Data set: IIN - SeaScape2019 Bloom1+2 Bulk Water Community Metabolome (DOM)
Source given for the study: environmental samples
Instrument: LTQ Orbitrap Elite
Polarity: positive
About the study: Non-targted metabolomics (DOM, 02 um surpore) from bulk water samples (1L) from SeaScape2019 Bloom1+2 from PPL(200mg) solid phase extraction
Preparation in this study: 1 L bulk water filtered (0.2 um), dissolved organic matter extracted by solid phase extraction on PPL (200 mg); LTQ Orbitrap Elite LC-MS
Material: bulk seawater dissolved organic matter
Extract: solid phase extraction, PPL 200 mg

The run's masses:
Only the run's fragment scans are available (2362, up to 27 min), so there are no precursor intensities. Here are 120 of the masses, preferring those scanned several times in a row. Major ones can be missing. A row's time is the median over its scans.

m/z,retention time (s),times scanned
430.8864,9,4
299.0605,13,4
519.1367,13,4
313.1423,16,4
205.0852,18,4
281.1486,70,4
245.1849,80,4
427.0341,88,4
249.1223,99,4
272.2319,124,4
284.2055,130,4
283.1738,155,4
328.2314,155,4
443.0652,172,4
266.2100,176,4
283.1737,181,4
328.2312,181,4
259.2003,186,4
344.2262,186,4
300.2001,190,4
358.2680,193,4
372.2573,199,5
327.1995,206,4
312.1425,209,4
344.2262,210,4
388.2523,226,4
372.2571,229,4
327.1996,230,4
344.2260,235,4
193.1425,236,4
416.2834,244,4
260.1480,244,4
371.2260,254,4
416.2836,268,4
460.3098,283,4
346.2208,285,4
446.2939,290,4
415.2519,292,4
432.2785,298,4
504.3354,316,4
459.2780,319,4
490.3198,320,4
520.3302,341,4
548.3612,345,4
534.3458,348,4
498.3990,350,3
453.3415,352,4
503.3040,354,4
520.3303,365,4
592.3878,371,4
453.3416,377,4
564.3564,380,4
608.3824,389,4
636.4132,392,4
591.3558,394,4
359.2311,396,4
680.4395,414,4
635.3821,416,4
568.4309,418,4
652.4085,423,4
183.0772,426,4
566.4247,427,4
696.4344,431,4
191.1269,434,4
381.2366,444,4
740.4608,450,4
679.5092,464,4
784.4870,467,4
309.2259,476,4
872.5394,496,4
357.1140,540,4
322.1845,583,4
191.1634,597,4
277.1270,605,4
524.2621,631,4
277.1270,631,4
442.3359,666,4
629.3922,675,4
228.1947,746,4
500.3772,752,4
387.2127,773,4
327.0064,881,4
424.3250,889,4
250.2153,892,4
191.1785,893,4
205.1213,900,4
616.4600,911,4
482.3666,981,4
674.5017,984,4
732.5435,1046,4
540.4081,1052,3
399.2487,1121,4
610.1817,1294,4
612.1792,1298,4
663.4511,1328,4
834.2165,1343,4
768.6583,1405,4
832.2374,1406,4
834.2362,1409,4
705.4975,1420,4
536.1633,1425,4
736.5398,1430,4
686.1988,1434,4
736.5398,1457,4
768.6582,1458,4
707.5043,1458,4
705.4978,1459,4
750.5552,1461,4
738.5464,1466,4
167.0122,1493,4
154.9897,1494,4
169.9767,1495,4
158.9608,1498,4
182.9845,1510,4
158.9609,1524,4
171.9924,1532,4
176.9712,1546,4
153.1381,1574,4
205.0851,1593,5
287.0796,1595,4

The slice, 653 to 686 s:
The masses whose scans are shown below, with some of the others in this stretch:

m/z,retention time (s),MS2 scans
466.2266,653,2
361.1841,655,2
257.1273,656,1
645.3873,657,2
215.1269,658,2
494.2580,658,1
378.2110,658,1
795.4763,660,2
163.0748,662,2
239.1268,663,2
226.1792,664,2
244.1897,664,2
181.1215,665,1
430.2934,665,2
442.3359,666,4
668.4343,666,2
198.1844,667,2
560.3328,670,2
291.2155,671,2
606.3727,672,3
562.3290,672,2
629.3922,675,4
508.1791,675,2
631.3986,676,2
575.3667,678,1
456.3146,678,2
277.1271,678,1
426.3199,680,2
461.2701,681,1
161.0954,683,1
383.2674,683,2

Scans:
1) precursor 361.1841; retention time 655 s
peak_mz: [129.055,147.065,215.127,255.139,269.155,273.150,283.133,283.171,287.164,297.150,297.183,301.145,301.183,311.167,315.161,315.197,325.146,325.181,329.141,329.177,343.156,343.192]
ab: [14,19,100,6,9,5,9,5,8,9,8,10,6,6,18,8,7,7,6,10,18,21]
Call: Ion formula probably C17H29O8+. The call may need more than this one scan. Estimated probability 0.78.
Peak formulas, by exact mass:
129.055 C6H9O3+
147.065 C6H11O4+
215.127 C11H19O4+

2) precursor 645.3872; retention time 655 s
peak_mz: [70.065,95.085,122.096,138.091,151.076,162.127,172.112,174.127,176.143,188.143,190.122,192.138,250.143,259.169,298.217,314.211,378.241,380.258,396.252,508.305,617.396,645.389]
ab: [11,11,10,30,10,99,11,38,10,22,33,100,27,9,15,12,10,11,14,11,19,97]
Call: Formula candidates: C39H53N2O6+, score 0.65. If right, neutral C39H52N2O6, [M+H]+. Assuming C39H53N2O6+: peaks explained: 508.305 C31H42NO5+, 396.252 C25H34NO3+, 380.258 C25H34NO2+, 314.211 C20H28NO2+, 298.217 C20H28NO+, 259.169 C17H23O2+, 250.143 C14H20NO3+, 192.138 C12H18NO+, 190.122 C12H16NO+, 188.143 C13H18N+, 176.143 C12H18N+, 174.127 C12H16N+, 172.112 C12H14N+, 162.127 C11H16N+, 151.076 C9H11O2+, 138.091 C8H12NO+, 122.096 C8H12N+, 95.085 C7H11+, 70.065 C4H8N+.

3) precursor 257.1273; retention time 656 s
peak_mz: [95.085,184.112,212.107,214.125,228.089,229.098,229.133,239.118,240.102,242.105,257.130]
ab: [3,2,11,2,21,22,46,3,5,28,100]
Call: Losses from the precursor: NH3 to 240.102, CO to 229.133, CH3NO to 212.107. Small ions: 95.085 C7H11+.

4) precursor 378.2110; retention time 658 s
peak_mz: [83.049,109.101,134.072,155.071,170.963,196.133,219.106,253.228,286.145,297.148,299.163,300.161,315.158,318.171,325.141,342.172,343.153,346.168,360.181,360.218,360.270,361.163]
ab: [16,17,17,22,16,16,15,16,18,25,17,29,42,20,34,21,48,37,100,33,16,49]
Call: Small ions: 109.101 C8H13+, 83.049 C5H7O+.

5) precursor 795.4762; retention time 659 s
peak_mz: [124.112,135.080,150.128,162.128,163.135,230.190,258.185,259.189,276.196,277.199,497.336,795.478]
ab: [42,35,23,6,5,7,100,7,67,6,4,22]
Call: Small ions: 162.128 C11H16N+, 150.128 C10H16N+, 135.080 C9H11O+, 124.112 C8H14N+.

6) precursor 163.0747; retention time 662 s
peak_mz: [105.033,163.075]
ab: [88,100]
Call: C10H11O2+; most likely C10H10O2 as [M+H]+. No structure assigned. Estimated probability 0.90.
Peak formulas, by exact mass:
105.033 C7H5O+ loss of C3H6O
163.075 precursor
Possible structures for C10H10O2 [M+H]+ (probability):
Allyl benzoate, C=CCOC(=O)c1ccccc1 18%
Benzoylacetone, CC(=O)CC(=O)c1ccccc1 15%
1-hexa-1,3,5-triynoxybutan-2-ol, C#CC#CC#COCC(O)CC 15%
none of these 52%

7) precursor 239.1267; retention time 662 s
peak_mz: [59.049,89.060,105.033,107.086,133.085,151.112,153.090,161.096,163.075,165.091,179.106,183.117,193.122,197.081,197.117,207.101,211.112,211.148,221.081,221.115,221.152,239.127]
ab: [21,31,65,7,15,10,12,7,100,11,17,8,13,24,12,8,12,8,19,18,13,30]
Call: C13H19O4+; most likely C13H18O4 as [M+H]+. No structure assigned. Estimated probability 0.95.
Peak formulas, by exact mass:
59.049 C3H7O+
89.060 C4H9O2+
105.033 C7H5O+
107.086 C8H11+
133.085 C6H13O3+
151.112 C10H15O+ loss of C3H4O3
153.090 C9H13O2+ loss of C4H6O2
161.096 C11H13O+ loss of C2H6O3
163.075 C10H11O2+ loss of C3H8O2
165.091 C10H13O2+ loss of C3H6O2
179.106 C11H15O2+ loss of C2H4O2
193.122 C12H17O2+ loss of CH2O2
197.081 C10H13O4+ loss of C3H6
197.117 C11H17O3+ loss of C2H2O
207.101 C12H15O3+ loss of CH4O
239.127 precursor

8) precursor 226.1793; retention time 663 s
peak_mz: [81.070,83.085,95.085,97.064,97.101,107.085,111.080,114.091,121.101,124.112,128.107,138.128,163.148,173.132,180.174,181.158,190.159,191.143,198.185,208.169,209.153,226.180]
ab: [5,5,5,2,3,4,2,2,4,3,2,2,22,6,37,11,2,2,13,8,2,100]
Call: Ion formula C13H24NO2+; adduct and structure open. Estimated probability 1.00.
Peak formulas, by exact mass:
81.070 C6H9+
83.085 C6H11+
95.085 C7H11+
97.064 C6H9O+
97.101 C7H13+
107.085 C8H11+
111.080 C7H11O+
114.091 C6H12NO+
121.101 C9H13+
124.112 C8H14N+
128.107 C7H14NO+ loss of C6H10O
138.128 C9H16N+ loss of C4H8O2
163.148 C12H19+ loss of CH5NO2
173.132 C13H17+ loss of 2 H2O + NH3
180.174 C12H22N+ loss of CH2O2
181.158 C12H21O+ loss of CH3NO
190.159 C13H20N+ loss of 2 H2O
191.143 C13H19O+ loss of H2O + NH3
198.185 C12H24NO+ loss of CO
208.169 C13H22NO+ loss of H2O
209.153 C13H21O2+ loss of NH3
226.180 precursor

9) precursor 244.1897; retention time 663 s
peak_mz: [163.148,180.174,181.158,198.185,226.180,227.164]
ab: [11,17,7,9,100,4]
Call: C13H26NO3+; most likely C13H25NO3 as [M+H]+. No structure assigned. Estimated probability 0.97. Class: Fatty Acyls.
Peak formulas, by exact mass:
163.148 C12H19+
180.174 C12H22N+ loss of CH2O2 + H2O
181.158 C12H21O+ loss of CH5NO2
198.185 C12H24NO+ loss of CH2O2
226.180 C13H24NO2+ loss of H2O
227.164 C13H23O3+ loss of NH3
Possible structures for C13H25NO3 [M+H]+ (probability):
13-amino-13-oxotridecanoic acid, NC(=O)CCCCCCCCCCCC(=O)O (in silico) 21%
none of these 79%

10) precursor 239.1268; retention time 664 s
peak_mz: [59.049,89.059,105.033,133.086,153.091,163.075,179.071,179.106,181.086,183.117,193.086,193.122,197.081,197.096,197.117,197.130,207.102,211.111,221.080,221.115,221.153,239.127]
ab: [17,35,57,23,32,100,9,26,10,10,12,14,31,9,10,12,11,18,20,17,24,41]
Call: C13H19O4+; most likely C13H18O4 as [M+H]+. No structure assigned. Estimated probability 0.92.
Peak formulas, by exact mass:
59.049 C3H7O+
89.059 C4H9O2+
105.033 C7H5O+
133.086 C6H13O3+
153.091 C9H13O2+ loss of C4H6O2
163.075 C10H11O2+ loss of C3H8O2
179.071 C10H11O3+ loss of C3H8O
179.106 C11H15O2+ loss of C2H4O2
181.086 C10H13O3+ loss of C3H6O
193.086 C11H13O3+ loss of C2H6O
193.122 C12H17O2+ loss of CH2O2
197.081 C10H13O4+ loss of C3H6
197.117 C11H17O3+ loss of C2H2O
207.102 C12H15O3+ loss of CH4O
239.127 precursor

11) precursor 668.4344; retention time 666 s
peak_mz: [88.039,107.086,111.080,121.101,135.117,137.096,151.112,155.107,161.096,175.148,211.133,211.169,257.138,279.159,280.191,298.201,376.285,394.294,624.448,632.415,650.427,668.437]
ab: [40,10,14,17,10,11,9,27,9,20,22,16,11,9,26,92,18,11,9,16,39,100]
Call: Ion formula C36H62NO10+; adduct and structure open. Estimated probability 0.93.
Peak formulas, by exact mass:
88.039 C3H6NO2+
107.086 C8H11+
111.080 C7H11O+
121.101 C9H13+
135.117 C10H15+
137.096 C9H13O+
151.112 C10H15O+
155.107 C9H15O2+
161.096 C11H13O+
175.148 C13H19+
211.133 C12H19O3+
211.169 C13H23O2+
257.138 C13H21O5+
279.159 C16H23O4+
280.191 C16H26NO3+
298.201 C16H28NO4+
376.285 C23H38NO3+
394.294 C23H40NO4+
632.415 C36H58NO8+ loss of 2 H2O
668.437 precursor

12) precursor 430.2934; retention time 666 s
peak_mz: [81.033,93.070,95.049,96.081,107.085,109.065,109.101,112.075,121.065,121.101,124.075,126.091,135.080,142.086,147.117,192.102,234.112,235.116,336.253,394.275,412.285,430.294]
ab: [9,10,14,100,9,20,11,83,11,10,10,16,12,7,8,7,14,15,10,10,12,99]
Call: Ion formula C26H40NO4+; adduct and structure open. Estimated probability 1.00.
Peak formulas, by exact mass:
81.033 C5H5O+
93.070 C7H9+
95.049 C6H7O+
96.081 C6H10N+
107.085 C8H11+
109.065 C7H9O+
109.101 C8H13+
112.075 C6H10NO+
121.065 C8H9O+
121.101 C9H13+
124.075 C7H10NO+
126.091 C7H12NO+
135.080 C9H11O+
142.086 C7H12NO2+
147.117 C11H15+
192.102 C11H14NO2+
234.112 C13H16NO3+
336.253 C20H34NO3+ loss of C6H6O
412.285 C26H38NO3+ loss of H2O
430.294 precursor

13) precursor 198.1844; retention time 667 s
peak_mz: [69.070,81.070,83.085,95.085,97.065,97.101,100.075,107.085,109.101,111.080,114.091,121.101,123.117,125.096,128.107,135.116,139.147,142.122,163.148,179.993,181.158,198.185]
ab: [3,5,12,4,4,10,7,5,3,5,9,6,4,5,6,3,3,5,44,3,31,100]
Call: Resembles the [M+H-H2O]+ spectrum of 3-hydroxylauric acid (CCCCCCCCCC(O)CC(=O)O, m/z 199.1693); the precursor differs by +HN -O. 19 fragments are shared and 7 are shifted. Ion formula C12H24NO+. Reads as O replaced by NH (such as acid to amide). Treat the relationship as a lead only.
Peak formulas, by exact mass:
81.070 C6H9+
83.085 C6H11+
95.085 C7H11+
97.065 C6H9O+
97.101 C7H13+
100.075 C5H10NO+ loss of C7H14
107.085 C8H11+
109.101 C8H13+ loss of C4H11NO
111.080 C7H11O+ loss of C5H13N
114.091 C6H12NO+ loss of C6H12
121.101 C9H13+
123.117 C9H15+ loss of C3H9NO
125.096 C8H13O+ loss of C4H11N
128.107 C7H14NO+ loss of C5H10
135.116 C10H15+
139.147 C10H19+ loss of C2H5NO
142.122 C8H16NO+ loss of C4H8
163.148 C12H19+ loss of H2O + NH3
181.158 C12H21O+ loss of NH3
198.185 precursor

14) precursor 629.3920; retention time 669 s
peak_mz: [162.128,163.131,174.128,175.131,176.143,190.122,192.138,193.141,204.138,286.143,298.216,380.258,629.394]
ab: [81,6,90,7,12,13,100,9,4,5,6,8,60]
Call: Small ions: 174.128 C12H16N+, 162.128 C11H16N+.

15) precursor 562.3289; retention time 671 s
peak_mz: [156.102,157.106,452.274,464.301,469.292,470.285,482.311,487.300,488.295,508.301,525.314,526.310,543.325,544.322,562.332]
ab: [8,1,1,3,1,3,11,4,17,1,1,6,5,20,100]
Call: Losses from the precursor: 2 H2O to 526.310. Small ions: 156.102 C8H14NO2+.

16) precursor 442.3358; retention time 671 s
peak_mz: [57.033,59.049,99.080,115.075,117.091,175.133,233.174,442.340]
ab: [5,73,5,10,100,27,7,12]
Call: [M+NH4]+ of C21H44O8, probably PPG (7), CC(O)COC(C)COC(C)COC(C)COC(C)COC(C)COC(C)CO. Estimated probability 0.85. Class: Organooxygen compounds.
Peak formulas, by exact mass:
57.033 C3H5O+
59.049 C3H7O+
99.080 C6H11O+
115.075 C6H11O2+
117.091 C6H13O2+
175.133 C9H19O3+
233.174 C12H25O4+
442.340 precursor
Possible structures for C21H44O8 [M+NH4]+ (probability):
PPG (7), CC(O)COC(C)COC(C)COC(C)COC(C)COC(C)COC(C)CO 85%
CC(O)COCC(C)OCC(C)OCC(C)OCC(C)OCC(C)OCC(C)O 3%
none of these 12%

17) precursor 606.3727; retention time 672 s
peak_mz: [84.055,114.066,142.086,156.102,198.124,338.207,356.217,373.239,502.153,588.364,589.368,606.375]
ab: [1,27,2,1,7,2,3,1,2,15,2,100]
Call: Ion formula probably C32H52N3O8+. Estimated probability 0.61.
Peak formulas, by exact mass:
84.055 C3H6N3+
114.066 C4H8N3O+
142.086 C7H12NO2+
156.102 C8H14NO2+
198.124 C9H16N3O2+
338.207 C17H28N3O4+
356.217 C17H30N3O5+
588.364 C32H50N3O7+ loss of H2O
606.375 precursor

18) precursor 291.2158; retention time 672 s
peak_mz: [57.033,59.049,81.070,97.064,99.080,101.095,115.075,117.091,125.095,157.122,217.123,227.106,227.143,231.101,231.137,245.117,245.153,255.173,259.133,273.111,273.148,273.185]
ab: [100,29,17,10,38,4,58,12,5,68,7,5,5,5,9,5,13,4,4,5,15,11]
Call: [M+H]+ of C15H30O5; a weak lead is C=CCOCC(C)OCC(C)OCC(C)OCC(C)O or something close to it. Estimated probability 0.50.
Peak formulas, by exact mass:
57.033 C3H5O+
59.049 C3H7O+
81.070 C6H9+
97.064 C6H9O+
99.080 C6H11O+
101.095 C6H13O+
115.075 C6H11O2+
117.091 C6H13O2+
125.095 C8H13O+
157.122 C9H17O2+
Possible structures for C15H30O5 [M+H]+ (probability):
C=CCOCC(C)OCC(C)OCC(C)OCC(C)O 40%
2-[2-[2-(2-prop-2-enoxypropoxy)propoxy]propoxy]propan-1-ol, C=CCOC(C)COC(C)COC(C)COC(C)CO 18%
none of these 42%

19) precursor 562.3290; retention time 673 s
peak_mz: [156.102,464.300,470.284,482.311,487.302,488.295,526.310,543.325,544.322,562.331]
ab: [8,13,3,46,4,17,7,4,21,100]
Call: Losses from the precursor: 2 H2O to 526.310. Small ions: 156.102 C8H14NO2+.

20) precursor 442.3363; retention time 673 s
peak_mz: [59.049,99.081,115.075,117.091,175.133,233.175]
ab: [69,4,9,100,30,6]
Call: [M+NH4]+ of C21H44O8, probably PPG (7), CC(O)COC(C)COC(C)COC(C)COC(C)COC(C)COC(C)CO. Estimated probability 0.84. Class: Organooxygen compounds.
Peak formulas, by exact mass:
59.049 C3H7O+
99.081 C6H11O+
115.075 C6H11O2+
117.091 C6H13O2+
175.133 C9H19O3+
233.175 C12H25O4+
Possible structures for C21H44O8 [M+NH4]+ (probability):
PPG (7), CC(O)COC(C)COC(C)COC(C)COC(C)COC(C)COC(C)CO 84%
CC(O)COCC(C)OCC(C)OCC(C)OCC(C)OCC(C)OCC(C)O 3%
none of these 13%

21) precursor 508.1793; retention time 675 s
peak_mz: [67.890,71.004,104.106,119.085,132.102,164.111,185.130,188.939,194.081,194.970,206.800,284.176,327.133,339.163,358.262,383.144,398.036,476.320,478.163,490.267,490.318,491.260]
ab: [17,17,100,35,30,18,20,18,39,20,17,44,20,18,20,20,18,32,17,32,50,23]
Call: Ion formula C24H30NO11+; adduct and structure open. A better scan would help confirm this.

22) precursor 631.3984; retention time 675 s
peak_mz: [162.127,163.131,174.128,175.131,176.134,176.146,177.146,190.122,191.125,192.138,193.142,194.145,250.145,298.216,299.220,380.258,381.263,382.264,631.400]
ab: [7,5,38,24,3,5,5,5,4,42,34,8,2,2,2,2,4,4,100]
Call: Small ions: 174.128 C12H16N+, 162.127 C11H16N+.

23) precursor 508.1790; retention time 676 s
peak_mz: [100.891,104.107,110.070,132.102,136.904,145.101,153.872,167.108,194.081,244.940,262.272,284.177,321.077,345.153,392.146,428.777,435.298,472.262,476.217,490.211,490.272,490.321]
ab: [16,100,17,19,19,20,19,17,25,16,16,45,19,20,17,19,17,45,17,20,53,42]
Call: Ion formula C24H30NO11+; adduct and structure open. A better scan would help confirm this.

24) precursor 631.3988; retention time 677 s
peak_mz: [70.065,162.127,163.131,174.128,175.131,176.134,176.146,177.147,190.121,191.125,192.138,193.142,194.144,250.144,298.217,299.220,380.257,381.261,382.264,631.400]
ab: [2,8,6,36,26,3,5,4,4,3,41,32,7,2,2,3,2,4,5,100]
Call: Small ions: 174.128 C12H16N+, 162.127 C11H16N+.

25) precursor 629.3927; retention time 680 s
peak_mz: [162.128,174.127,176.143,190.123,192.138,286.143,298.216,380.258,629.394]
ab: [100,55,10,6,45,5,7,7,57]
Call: Small ions: 174.127 C12H16N+, 162.128 C11H16N+. Formula candidates: C39H53N2O5+, score 0.15.

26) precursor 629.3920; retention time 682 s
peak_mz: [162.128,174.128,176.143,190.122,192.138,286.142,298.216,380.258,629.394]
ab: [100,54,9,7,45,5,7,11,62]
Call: Small ions: 174.128 C12H16N+, 162.128 C11H16N+. Formula candidates: C39H53N2O5+, score 0.47.

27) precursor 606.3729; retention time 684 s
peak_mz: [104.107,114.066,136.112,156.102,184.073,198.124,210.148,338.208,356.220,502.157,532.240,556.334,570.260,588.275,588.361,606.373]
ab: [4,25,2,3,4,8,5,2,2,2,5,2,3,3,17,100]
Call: Ion formula probably C32H52N3O8+. Estimated probability 0.64.
Peak formulas, by exact mass:
104.107 C5H14NO+
114.066 C4H8N3O+
136.112 C9H14N+
156.102 C8H14NO2+
198.124 C9H16N3O2+
210.148 C12H20NO2+
338.208 C17H28N3O4+
356.220 C22H30NO3+
606.373 precursor

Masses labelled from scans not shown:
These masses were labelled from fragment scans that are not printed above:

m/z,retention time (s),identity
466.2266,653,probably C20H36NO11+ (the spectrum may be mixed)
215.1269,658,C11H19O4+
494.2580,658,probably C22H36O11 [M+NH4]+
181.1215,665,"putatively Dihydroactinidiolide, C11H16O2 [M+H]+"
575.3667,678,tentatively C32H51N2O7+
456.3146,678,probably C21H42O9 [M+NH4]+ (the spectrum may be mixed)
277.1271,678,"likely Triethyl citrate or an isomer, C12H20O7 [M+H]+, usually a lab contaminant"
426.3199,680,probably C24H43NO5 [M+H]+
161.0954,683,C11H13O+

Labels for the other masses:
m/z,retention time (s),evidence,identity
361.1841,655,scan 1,tentatively C17H29O8+
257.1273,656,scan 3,unassigned
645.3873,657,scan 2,unassigned
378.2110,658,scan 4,unassigned
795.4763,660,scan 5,unassigned
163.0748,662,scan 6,probably C10H10O2 [M+H]+
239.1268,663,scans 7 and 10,probably C13H18O4 [M+H]+
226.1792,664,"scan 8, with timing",probably [M+H-H2O]+ of the molecule that gives 244.1897 (C13H25NO3)
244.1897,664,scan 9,probably C13H25NO3 [M+H]+
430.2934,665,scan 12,C26H40NO4+
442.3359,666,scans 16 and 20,"likely PPG (7), C21H44O8 [M+NH4]+, usually a lab contaminant"
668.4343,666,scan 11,C36H62NO10+
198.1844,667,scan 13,C12H24NO+
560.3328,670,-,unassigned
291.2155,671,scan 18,"tentatively C=CCOCC(C)OCC(C)OCC(C)OCC(C)O or an isomer, C15H30O5 [M+H]+, usually a lab contaminant"
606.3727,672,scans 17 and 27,tentatively C32H52N3O8+
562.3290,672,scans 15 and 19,unassigned
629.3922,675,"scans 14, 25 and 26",unassigned
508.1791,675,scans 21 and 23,probably C24H30NO11+
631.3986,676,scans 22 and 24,unassigned
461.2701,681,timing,probably [M+Na]+ of the molecule that gives 456.3146 (C21H42O9)
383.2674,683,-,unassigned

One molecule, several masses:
- At 664 s, 2 masses probably come from one molecule, C13H25NO3: 244.1897 [M+H]+ and 226.1792 [M+H-H2O]+.
- At 678 s, 2 masses probably come from one molecule, C21H42O9: 456.3146 [M+NH4]+ and 461.2701 [M+Na]+.